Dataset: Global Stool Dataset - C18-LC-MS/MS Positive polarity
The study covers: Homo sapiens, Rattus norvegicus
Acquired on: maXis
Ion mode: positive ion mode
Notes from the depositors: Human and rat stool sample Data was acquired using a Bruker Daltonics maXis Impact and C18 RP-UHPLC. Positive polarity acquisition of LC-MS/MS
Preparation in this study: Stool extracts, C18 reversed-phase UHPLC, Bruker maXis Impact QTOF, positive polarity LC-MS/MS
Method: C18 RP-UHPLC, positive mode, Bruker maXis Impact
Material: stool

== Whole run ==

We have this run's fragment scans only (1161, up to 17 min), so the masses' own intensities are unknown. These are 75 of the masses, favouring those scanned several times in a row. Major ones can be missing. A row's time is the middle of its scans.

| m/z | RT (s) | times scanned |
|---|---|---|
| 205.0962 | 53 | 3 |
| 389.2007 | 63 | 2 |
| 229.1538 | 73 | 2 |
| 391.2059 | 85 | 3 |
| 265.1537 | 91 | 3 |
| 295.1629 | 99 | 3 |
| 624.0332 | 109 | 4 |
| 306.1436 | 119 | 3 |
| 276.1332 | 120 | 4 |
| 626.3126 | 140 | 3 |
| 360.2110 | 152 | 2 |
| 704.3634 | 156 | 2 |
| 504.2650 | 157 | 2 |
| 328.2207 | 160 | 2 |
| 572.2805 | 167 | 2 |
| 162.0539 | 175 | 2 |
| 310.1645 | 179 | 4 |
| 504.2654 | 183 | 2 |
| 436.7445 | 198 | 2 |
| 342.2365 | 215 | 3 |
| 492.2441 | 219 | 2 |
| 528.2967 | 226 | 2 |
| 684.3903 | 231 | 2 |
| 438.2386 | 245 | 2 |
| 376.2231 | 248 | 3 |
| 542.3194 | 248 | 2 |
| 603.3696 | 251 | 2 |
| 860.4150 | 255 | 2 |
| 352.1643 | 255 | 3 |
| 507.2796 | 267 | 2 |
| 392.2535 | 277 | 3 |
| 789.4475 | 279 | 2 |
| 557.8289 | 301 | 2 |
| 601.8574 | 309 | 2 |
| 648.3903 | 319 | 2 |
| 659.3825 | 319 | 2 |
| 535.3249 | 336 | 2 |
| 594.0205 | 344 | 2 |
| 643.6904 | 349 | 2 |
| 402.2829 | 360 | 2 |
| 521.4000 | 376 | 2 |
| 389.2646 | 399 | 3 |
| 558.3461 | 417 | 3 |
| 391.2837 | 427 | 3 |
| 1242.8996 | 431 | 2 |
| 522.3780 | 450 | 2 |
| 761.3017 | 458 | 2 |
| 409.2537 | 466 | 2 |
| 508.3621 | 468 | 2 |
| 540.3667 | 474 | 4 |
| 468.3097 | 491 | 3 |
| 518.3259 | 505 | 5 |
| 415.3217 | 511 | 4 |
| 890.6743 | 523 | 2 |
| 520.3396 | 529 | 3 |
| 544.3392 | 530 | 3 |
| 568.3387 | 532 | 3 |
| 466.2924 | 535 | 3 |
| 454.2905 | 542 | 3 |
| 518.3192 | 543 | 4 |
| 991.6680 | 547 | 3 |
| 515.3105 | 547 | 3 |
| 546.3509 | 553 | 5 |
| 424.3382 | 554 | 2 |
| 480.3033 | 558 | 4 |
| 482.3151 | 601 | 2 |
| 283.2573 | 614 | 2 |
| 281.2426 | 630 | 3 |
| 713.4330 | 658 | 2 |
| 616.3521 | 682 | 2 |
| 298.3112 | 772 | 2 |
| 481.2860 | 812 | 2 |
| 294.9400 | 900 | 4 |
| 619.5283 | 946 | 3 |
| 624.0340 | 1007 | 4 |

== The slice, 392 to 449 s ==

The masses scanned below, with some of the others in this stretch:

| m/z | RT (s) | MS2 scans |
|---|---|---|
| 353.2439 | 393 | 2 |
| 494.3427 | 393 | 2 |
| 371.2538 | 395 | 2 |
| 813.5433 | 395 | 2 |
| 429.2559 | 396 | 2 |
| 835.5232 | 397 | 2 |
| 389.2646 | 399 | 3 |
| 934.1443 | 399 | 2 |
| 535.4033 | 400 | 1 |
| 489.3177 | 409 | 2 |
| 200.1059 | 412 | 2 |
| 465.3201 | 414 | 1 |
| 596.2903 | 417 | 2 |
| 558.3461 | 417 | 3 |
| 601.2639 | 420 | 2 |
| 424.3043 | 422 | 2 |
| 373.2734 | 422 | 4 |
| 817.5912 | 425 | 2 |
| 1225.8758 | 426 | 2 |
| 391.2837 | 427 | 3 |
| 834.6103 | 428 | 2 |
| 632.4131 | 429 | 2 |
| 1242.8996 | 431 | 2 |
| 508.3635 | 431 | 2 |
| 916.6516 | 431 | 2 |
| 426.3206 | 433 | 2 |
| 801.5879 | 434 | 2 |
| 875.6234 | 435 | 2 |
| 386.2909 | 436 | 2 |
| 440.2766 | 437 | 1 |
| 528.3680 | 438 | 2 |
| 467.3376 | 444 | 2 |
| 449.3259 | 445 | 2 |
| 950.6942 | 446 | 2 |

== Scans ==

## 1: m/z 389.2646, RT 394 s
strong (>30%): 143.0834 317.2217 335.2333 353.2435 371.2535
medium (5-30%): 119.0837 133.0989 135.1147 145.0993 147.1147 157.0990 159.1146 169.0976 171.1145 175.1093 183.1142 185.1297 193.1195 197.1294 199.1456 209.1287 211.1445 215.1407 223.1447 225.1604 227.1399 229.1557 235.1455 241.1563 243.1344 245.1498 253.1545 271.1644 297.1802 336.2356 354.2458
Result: Composition C24H37O4+; not identified further. Possibly formed in the source.
Fragment ions:
  371.2535: C24H35O3+ (loss of H2O)
  353.2435: C24H33O2+ (loss of 2 H2O)
  335.2333: C24H31O+ (loss of 3 H2O)
  317.2217: C24H29+
  243.1344: C16H19O2+
  241.1563: C17H21O+
  229.1557: C16H21O+
  227.1399: C16H19O+
  225.1604: C17H21+
  215.1407: C15H19O+
  199.1456: C15H19+
  193.1195: C12H17O2+
  185.1297: C14H17+
  183.1142: C14H15+
  175.1093: C12H15O+
  171.1145: C13H15+
  159.1146: C12H15+
  157.0990: C12H13+
  147.1147: C11H15+
  145.0993: C11H13+
  143.0834: C11H11+
  135.1147: C10H15+
  133.0989: C10H13+
  119.0837: C9H11+

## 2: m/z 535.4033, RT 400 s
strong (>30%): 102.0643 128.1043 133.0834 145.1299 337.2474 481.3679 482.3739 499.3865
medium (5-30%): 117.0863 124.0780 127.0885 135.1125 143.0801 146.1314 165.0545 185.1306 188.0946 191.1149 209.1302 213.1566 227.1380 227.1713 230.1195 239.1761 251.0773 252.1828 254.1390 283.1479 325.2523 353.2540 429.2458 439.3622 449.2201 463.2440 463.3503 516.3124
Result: Losses from the precursor: 3 H2O to 481.3679. Low-mass fragments fit 102.0643 C3H8N3O+.

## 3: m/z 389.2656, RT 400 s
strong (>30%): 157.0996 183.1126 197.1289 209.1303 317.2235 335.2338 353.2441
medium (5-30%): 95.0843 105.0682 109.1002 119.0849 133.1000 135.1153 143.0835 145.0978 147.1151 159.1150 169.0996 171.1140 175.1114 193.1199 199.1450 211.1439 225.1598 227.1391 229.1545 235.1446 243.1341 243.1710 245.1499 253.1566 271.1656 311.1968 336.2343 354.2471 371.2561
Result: Composition C24H37O4+; not identified further. Class: Steroids and steroid derivatives.
Fragment ions:
  371.2561: C24H35O3+ (loss of H2O)
  353.2441: C24H33O2+ (loss of 2 H2O)
  335.2338: C24H31O+ (loss of 3 H2O)
  317.2235: C24H29+
  311.1968: C21H27O2+
  271.1656: C18H23O2+
  245.1499: C16H21O2+
  243.1710: C17H23O+
  209.1303: C16H17+
  193.1199: C12H17O2+
  175.1114: C12H15O+
  169.0996: C13H13+
  159.1150: C12H15+
  157.0996: C12H13+
  147.1151: C11H15+
  143.0835: C11H11+
  135.1153: C10H15+
  133.1000: C10H13+
  119.0849: C9H11+
  109.1002: C8H13+
  105.0682: C8H9+
  95.0843: C7H11+

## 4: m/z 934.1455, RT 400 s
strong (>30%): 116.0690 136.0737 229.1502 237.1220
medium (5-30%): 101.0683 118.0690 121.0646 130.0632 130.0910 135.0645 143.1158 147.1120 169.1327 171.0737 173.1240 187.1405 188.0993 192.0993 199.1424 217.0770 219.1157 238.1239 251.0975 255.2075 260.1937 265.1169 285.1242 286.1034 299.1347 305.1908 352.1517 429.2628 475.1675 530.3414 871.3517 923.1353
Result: Tentatively 3-Hydroxy-3-methylglutaryl-CoA, CC(O)(CC(=O)O)CC(=O)SCCNC(=O)CCNC(=O)C(O)C(C)(C)COP(=O)(O)OP(=O)(O)OCC1OC(n2cnc3c(N)ncnc32)C(O)C1OP(=O)(O)O (C27H44N7O20P3S, [M+Na]+). This scan alone may not settle the call.
Fragment ions:
  118.0690: C5H12NS+
Ranked candidates for C27H44N7O20P3S [M+Na]+:
  0.51 3-Hydroxy-3-methylglutaryl-CoA, CC(O)(CC(=O)O)CC(=O)SCCNC(=O)CCNC(=O)C(O)C(C)(C)COP(=O)(O)OP(=O)(O)OCC1OC(n2cnc3c(N)ncnc32)C(O)C1OP(=O)(O)O
  0.05 3-Hydroxyadipyl-CoA, CC(C)(COP(=O)(O)OP(=O)(O)OCC1OC(n2cnc3c(N)ncnc32)C(O)C1OP(=O)(O)O)C(O)C(=O)NCCC(=O)NCCSC(=O)CC(O)CCC(=O)O
  0.03 2-hydroxyadipoyl-CoA, CC(C)(COP(=O)(O)OP(=O)(O)OCC1OC(n2cnc3c(N)ncnc32)C(O)C1OP(=O)(O)O)C(O)C(=O)NCCC(=O)NCCSC(=O)C(O)CCCC(=O)O
  0.41 not listed

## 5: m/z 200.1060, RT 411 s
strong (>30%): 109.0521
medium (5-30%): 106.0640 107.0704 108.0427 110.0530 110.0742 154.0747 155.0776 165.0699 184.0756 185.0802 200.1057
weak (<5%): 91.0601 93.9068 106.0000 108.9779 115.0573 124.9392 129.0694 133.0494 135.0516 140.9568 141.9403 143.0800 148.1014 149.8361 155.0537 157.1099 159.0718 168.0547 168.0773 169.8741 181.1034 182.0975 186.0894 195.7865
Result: Ion C13H14NO+, likely [M+H]+ of C13H13NO; structure open. Class: Benzene and substituted derivatives. This scan alone may not settle the call.
Fragment ions:
  200.1057: precursor
  184.0756: C12H10NO+ (loss of CH4)
  165.0699: C13H9+ (loss of H2O + NH3)
  108.0427: C6H6NO+ (loss of C7H8)
  106.0640: C7H8N+ (loss of C6H6O)

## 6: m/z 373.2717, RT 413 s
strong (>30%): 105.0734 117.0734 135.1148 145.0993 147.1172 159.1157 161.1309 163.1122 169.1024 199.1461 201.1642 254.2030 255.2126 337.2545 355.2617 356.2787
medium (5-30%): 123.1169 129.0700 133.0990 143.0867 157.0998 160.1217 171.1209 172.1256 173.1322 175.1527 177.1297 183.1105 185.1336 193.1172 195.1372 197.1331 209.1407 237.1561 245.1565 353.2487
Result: Tentative composition C24H37O3+.
Fragment ions:
  355.2617: C24H35O2+ (loss of H2O)
  337.2545: C24H33O+ (loss of 2 H2O)
  201.1642: C15H21+
  199.1461: C15H19+
  197.1331: C15H17+
  195.1372: C12H19O2+
  185.1336: C14H17+
  173.1322: C13H17+
  169.1024: C13H13+
  163.1122: C11H15O+
  161.1309: C12H17+
  159.1157: C12H15+
  157.0998: C12H13+
  147.1172: C11H15+
  145.0993: C11H13+
  143.0867: C11H11+
  135.1148: C10H15+
  133.0990: C10H13+
  129.0700: C10H9+
  123.1169: C9H15+

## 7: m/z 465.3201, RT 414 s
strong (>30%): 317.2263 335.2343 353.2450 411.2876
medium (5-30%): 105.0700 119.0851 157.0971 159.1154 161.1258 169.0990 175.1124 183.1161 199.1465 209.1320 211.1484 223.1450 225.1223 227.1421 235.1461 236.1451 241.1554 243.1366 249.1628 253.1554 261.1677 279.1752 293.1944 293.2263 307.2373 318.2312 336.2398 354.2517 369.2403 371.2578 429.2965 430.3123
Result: Likely CC(CCC(=O)OCCCO)C1CCC2C3C(=O)CC4CC(O)CCC4(C)C3CC(O)C12C or a close isomer (C27H44O6, [M+H]+).
Fragment ions:
  429.2965: C27H41O4+ (loss of 2 H2O)
  411.2876: C27H39O3+ (loss of 3 H2O)
  371.2578: C24H35O3+
  369.2403: C24H33O3+
  353.2450: C24H33O2+
  335.2343: C24H31O+
  317.2263: C24H29+
  293.1944: C14H29O6+
  261.1677: C13H25O5+
  253.1554: C18H21O+
  249.1628: C19H21+
  243.1366: C16H19O2+
  241.1554: C17H21O+
  235.1461: C18H19+
  227.1421: C16H19O+
  223.1450: C17H19+
  211.1484: C16H19+
  209.1320: C16H17+
  199.1465: C15H19+
  183.1161: C14H15+
  175.1124: C12H15O+
  169.0990: C13H13+
  159.1154: C12H15+
  119.0851: C9H11+
  105.0700: C8H9+
Ranked candidates for C27H44O6 [M+H]+:
  0.47 CC(CCC(=O)OCCCO)C1CCC2C3C(=O)CC4CC(O)CCC4(C)C3CC(O)C12C
  0.04 CC(O)COC(=O)CCC(C)C1CCC2C3C(=O)CC4CC(O)CCC4(C)C3CC(O)C12C (in silico)
  0.49 not listed

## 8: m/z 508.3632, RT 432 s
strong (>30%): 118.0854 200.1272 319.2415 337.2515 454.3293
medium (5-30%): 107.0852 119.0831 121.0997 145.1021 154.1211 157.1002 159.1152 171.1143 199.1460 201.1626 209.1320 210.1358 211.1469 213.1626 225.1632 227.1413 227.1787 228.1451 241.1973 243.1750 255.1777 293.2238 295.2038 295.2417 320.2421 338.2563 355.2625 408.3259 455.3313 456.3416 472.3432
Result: Composition C29H50NO6+; not identified further.
Fragment ions:
  472.3432: C29H46NO4+ (loss of 2 H2O)
  454.3293: C29H44NO3+ (loss of 3 H2O)
  243.1750: C17H23O+
  227.1787: C17H23+
  227.1413: C16H19O+
  225.1632: C17H21+
  213.1626: C16H21+
  211.1469: C16H19+
  209.1320: C16H17+
  201.1626: C15H21+
  200.1272: C10H18NO3+
  199.1460: C15H19+
  171.1143: C13H15+
  159.1152: C12H15+
  157.1002: C12H13+
  154.1211: C9H16NO+
  145.1021: C11H13+
  121.0997: C9H13+
  118.0854: C5H12NO2+
  107.0852: C8H11+

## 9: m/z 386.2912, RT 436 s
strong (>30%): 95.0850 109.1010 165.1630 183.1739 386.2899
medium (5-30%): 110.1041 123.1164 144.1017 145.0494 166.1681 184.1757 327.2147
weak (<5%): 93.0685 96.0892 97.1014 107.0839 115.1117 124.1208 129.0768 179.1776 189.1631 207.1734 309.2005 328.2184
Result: Ion C21H40NO5+, likely [M+H]+ of C21H39NO5; structure open.
Fragment ions:
  386.2899: precursor
  327.2147: C18H31O5+ (loss of C3H9N)
  189.1631: C14H21+
  183.1739: C12H23O+
  165.1630: C12H21+
  145.0494: C6H9O4+
  144.1017: C7H14NO2+
  123.1164: C9H15+
  109.1010: C8H13+
  97.1014: C7H13+
  95.0850: C7H11+

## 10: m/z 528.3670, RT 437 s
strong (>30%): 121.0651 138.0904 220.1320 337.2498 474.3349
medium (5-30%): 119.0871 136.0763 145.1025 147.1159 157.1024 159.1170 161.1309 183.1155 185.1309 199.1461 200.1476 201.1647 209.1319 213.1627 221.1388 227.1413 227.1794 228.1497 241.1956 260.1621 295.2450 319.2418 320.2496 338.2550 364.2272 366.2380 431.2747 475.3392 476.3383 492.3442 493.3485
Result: Ion C32H50NO5+, likely [M+H]+ of C32H49NO5; structure open.
Fragment ions:
  492.3442: C32H46NO3+ (loss of 2 H2O)
  474.3349: C32H44NO2+ (loss of 3 H2O)
  431.2747: C26H39O5+ (loss of C6H11N)
  337.2498: C24H33O+
  319.2418: C24H31+
  260.1621: C16H22NO2+
  241.1956: C18H25+
  227.1794: C17H23+
  227.1413: C16H19O+
  220.1320: C13H18NO2+
  213.1627: C16H21+
  209.1319: C16H17+
  201.1647: C15H21+
  199.1461: C15H19+
  185.1309: C14H17+
  183.1155: C14H15+
  161.1309: C12H17+
  159.1170: C12H15+
  147.1159: C11H15+
  138.0904: C8H12NO+
  136.0763: C8H10NO+
  121.0651: C8H9O+
Ranked candidates for C32H49NO5 [M+H]+:
  0.06 COc1ccc(CNC(=O)CCC(C)C2CCC3C4C(O)CC5CC(O)CCC5(C)C4CC(O)C23C)cc1
  0.05 Cholyl Tyramine, CC(CCC(=O)NCCc1ccc(O)cc1)C1CCC2C3C(O)CC4CC(O)CCC4(C)C3CC(O)C12C (in silico)
  0.05 COc1ccccc1CNC(=O)CCC(C)C1CCC2C3C(O)CC4CC(O)CCC4(C)C3CC(O)C12C
  0.84 not listed

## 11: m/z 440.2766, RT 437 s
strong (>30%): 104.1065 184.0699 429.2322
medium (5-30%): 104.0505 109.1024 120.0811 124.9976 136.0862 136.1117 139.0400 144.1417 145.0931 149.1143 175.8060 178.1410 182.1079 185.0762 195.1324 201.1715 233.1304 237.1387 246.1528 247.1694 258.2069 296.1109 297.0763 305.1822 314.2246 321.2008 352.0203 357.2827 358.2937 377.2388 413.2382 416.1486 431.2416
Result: Tentative composition C20H43NO7P+.

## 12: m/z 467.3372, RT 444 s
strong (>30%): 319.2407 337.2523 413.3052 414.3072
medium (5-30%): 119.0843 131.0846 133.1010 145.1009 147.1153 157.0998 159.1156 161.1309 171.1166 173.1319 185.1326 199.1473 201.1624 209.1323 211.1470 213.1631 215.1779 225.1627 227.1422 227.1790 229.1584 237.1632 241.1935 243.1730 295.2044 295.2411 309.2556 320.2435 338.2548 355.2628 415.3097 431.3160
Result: C27H46O6, [M+H]+, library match (level 2). SMILES CC(CCC(=O)OCCCO)C1CCC2C3C(O)CC4CC(O)CCC4(C)C3CC(O)C12C.
Fragment ions:
  431.3160: C27H43O4+ (loss of 2 H2O)
  413.3052: C27H41O3+ (loss of 3 H2O)
  355.2628: C24H35O2+
  337.2523: C24H33O+
  319.2407: C24H31+
  243.1730: C17H23O+
  241.1935: C18H25+
  237.1632: C18H21+
  229.1584: C16H21O+
  227.1790: C17H23+
  227.1422: C16H19O+
  225.1627: C17H21+
  215.1779: C16H23+
  213.1631: C16H21+
  211.1470: C16H19+
  209.1323: C16H17+
  201.1624: C15H21+
  199.1473: C15H19+
  185.1326: C14H17+
  173.1319: C13H17+
  171.1166: C13H15+
  161.1309: C12H17+
  159.1156: C12H15+
  157.0998: C12H13+
  147.1153: C11H15+
  145.1009: C11H13+
  133.1010: C10H13+
  119.0843: C9H11+

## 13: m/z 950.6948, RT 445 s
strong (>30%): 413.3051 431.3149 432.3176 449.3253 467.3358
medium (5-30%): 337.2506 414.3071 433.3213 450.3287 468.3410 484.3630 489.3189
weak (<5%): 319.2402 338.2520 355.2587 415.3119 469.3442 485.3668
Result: Elutes with scan 12, and the two masses fit one molecule, C27H46O6, as [M+H]+ there and [2M+NH4]+ here. Likely CC(CCC(=O)OCCCO)C1CCC2C3C(O)CC4CC(O)CCC4(C)C3CC(O)C12C or a close isomer (C27H46O6, [2M+NH4]+). Class: Steroids and steroid derivatives. Another ion of the same compound would help confirm this.
Fragment ions:
  489.3189: C29H45O6+
  484.3630: C27H50NO6+
  467.3358: C27H47O6+
  449.3253: C27H45O5+
  431.3149: C27H43O4+
  413.3051: C27H41O3+
  337.2506: C24H33O+

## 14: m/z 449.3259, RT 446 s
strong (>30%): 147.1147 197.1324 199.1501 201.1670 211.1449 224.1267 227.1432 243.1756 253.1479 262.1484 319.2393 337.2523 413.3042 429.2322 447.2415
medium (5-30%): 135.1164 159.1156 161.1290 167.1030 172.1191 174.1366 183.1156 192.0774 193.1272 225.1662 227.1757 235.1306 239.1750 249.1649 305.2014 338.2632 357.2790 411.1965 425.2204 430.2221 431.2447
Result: Tentative composition C27H45O5+. Much of the strong signal is not assigned to this ion.

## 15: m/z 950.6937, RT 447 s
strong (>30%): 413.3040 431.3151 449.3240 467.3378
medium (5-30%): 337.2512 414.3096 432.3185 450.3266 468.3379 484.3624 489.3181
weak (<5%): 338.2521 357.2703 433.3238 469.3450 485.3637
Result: Comes out with scan 12, and the two masses fit one molecule, C27H46O6, as [M+H]+ there and [2M+NH4]+ here. Likely CC(CCC(=O)OCCCO)C1CCC2C3C(O)CC4CC(O)CCC4(C)C3CC(O)C12C or a close isomer (C27H46O6, [2M+NH4]+). Another ion of the same compound would help confirm this.
Fragment ions:
  484.3624: C27H50NO6+
  449.3240: C27H45O5+
  431.3151: C27H43O4+
  413.3040: C27H41O3+
  337.2512: C24H33O+

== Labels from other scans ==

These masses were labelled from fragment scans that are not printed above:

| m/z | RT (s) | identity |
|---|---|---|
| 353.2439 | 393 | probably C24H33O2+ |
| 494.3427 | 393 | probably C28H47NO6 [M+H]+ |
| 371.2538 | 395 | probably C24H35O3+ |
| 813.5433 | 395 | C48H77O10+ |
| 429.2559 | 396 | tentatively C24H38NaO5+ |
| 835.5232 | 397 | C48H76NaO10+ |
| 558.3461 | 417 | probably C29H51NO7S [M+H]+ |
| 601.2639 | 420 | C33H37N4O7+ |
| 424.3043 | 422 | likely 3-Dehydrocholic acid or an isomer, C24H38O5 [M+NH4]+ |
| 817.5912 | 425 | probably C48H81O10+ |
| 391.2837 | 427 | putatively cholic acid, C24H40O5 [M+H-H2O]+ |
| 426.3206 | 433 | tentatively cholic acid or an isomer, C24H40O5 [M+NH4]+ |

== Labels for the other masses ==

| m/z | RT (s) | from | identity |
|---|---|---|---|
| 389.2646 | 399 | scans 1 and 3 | C24H37O4+ |
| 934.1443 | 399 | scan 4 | tentatively 3-Hydroxy-3-methylglutaryl-CoA, C27H44N7O20P3S [M+Na]+ |
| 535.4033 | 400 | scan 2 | no label |
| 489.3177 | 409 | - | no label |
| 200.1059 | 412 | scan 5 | probably C13H13NO [M+H]+ |
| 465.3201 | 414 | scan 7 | likely CC(CCC(=O)OCCCO)C1CCC2C3C(=O)CC4CC(O)CCC4(C)C3CC(O)C12C or an isomer, C27H44O6 [M+H]+ |
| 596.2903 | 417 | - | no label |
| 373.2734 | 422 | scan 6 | tentatively C24H37O3+ |
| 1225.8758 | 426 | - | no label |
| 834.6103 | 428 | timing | probably [2M+NH4]+ of the molecule that gives 391.2837 (putatively cholic acid) |
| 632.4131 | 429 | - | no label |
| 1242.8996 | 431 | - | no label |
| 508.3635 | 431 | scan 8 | C29H50NO6+ |
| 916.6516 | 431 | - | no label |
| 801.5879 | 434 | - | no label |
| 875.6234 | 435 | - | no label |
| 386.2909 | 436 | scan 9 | probably C21H39NO5 [M+H]+ |
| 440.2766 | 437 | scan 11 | tentatively C20H43NO7P+ |
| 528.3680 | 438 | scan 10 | probably C32H49NO5 [M+H]+ |
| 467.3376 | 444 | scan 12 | putatively CC(CCC(=O)OCCCO)C1CCC2C3C(O)CC4CC(O)CCC4(C)C3CC(O)C12C, C27H46O6 [M+H]+ |
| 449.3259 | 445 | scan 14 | tentatively C27H45O5+ (the spectrum may be mixed) |
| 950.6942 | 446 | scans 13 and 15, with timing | probably [2M+NH4]+ of the molecule that gives 467.3376 (C27H46O6) |

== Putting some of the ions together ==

- At 427 s, 2 masses probably come from one molecule, putatively cholic acid (C24H40O5): 391.2837 [M+H-H2O]+ and 834.6103 [2M+NH4]+.
- At 444 s, 2 masses probably come from one molecule, putatively CC(CCC(=O)OCCCO)C1CCC2C3C(O)CC4CC(O)CCC4(C)C3CC(O)C12C (C27H46O6): 467.3376 [M+H]+ and 950.6942 [2M+NH4]+.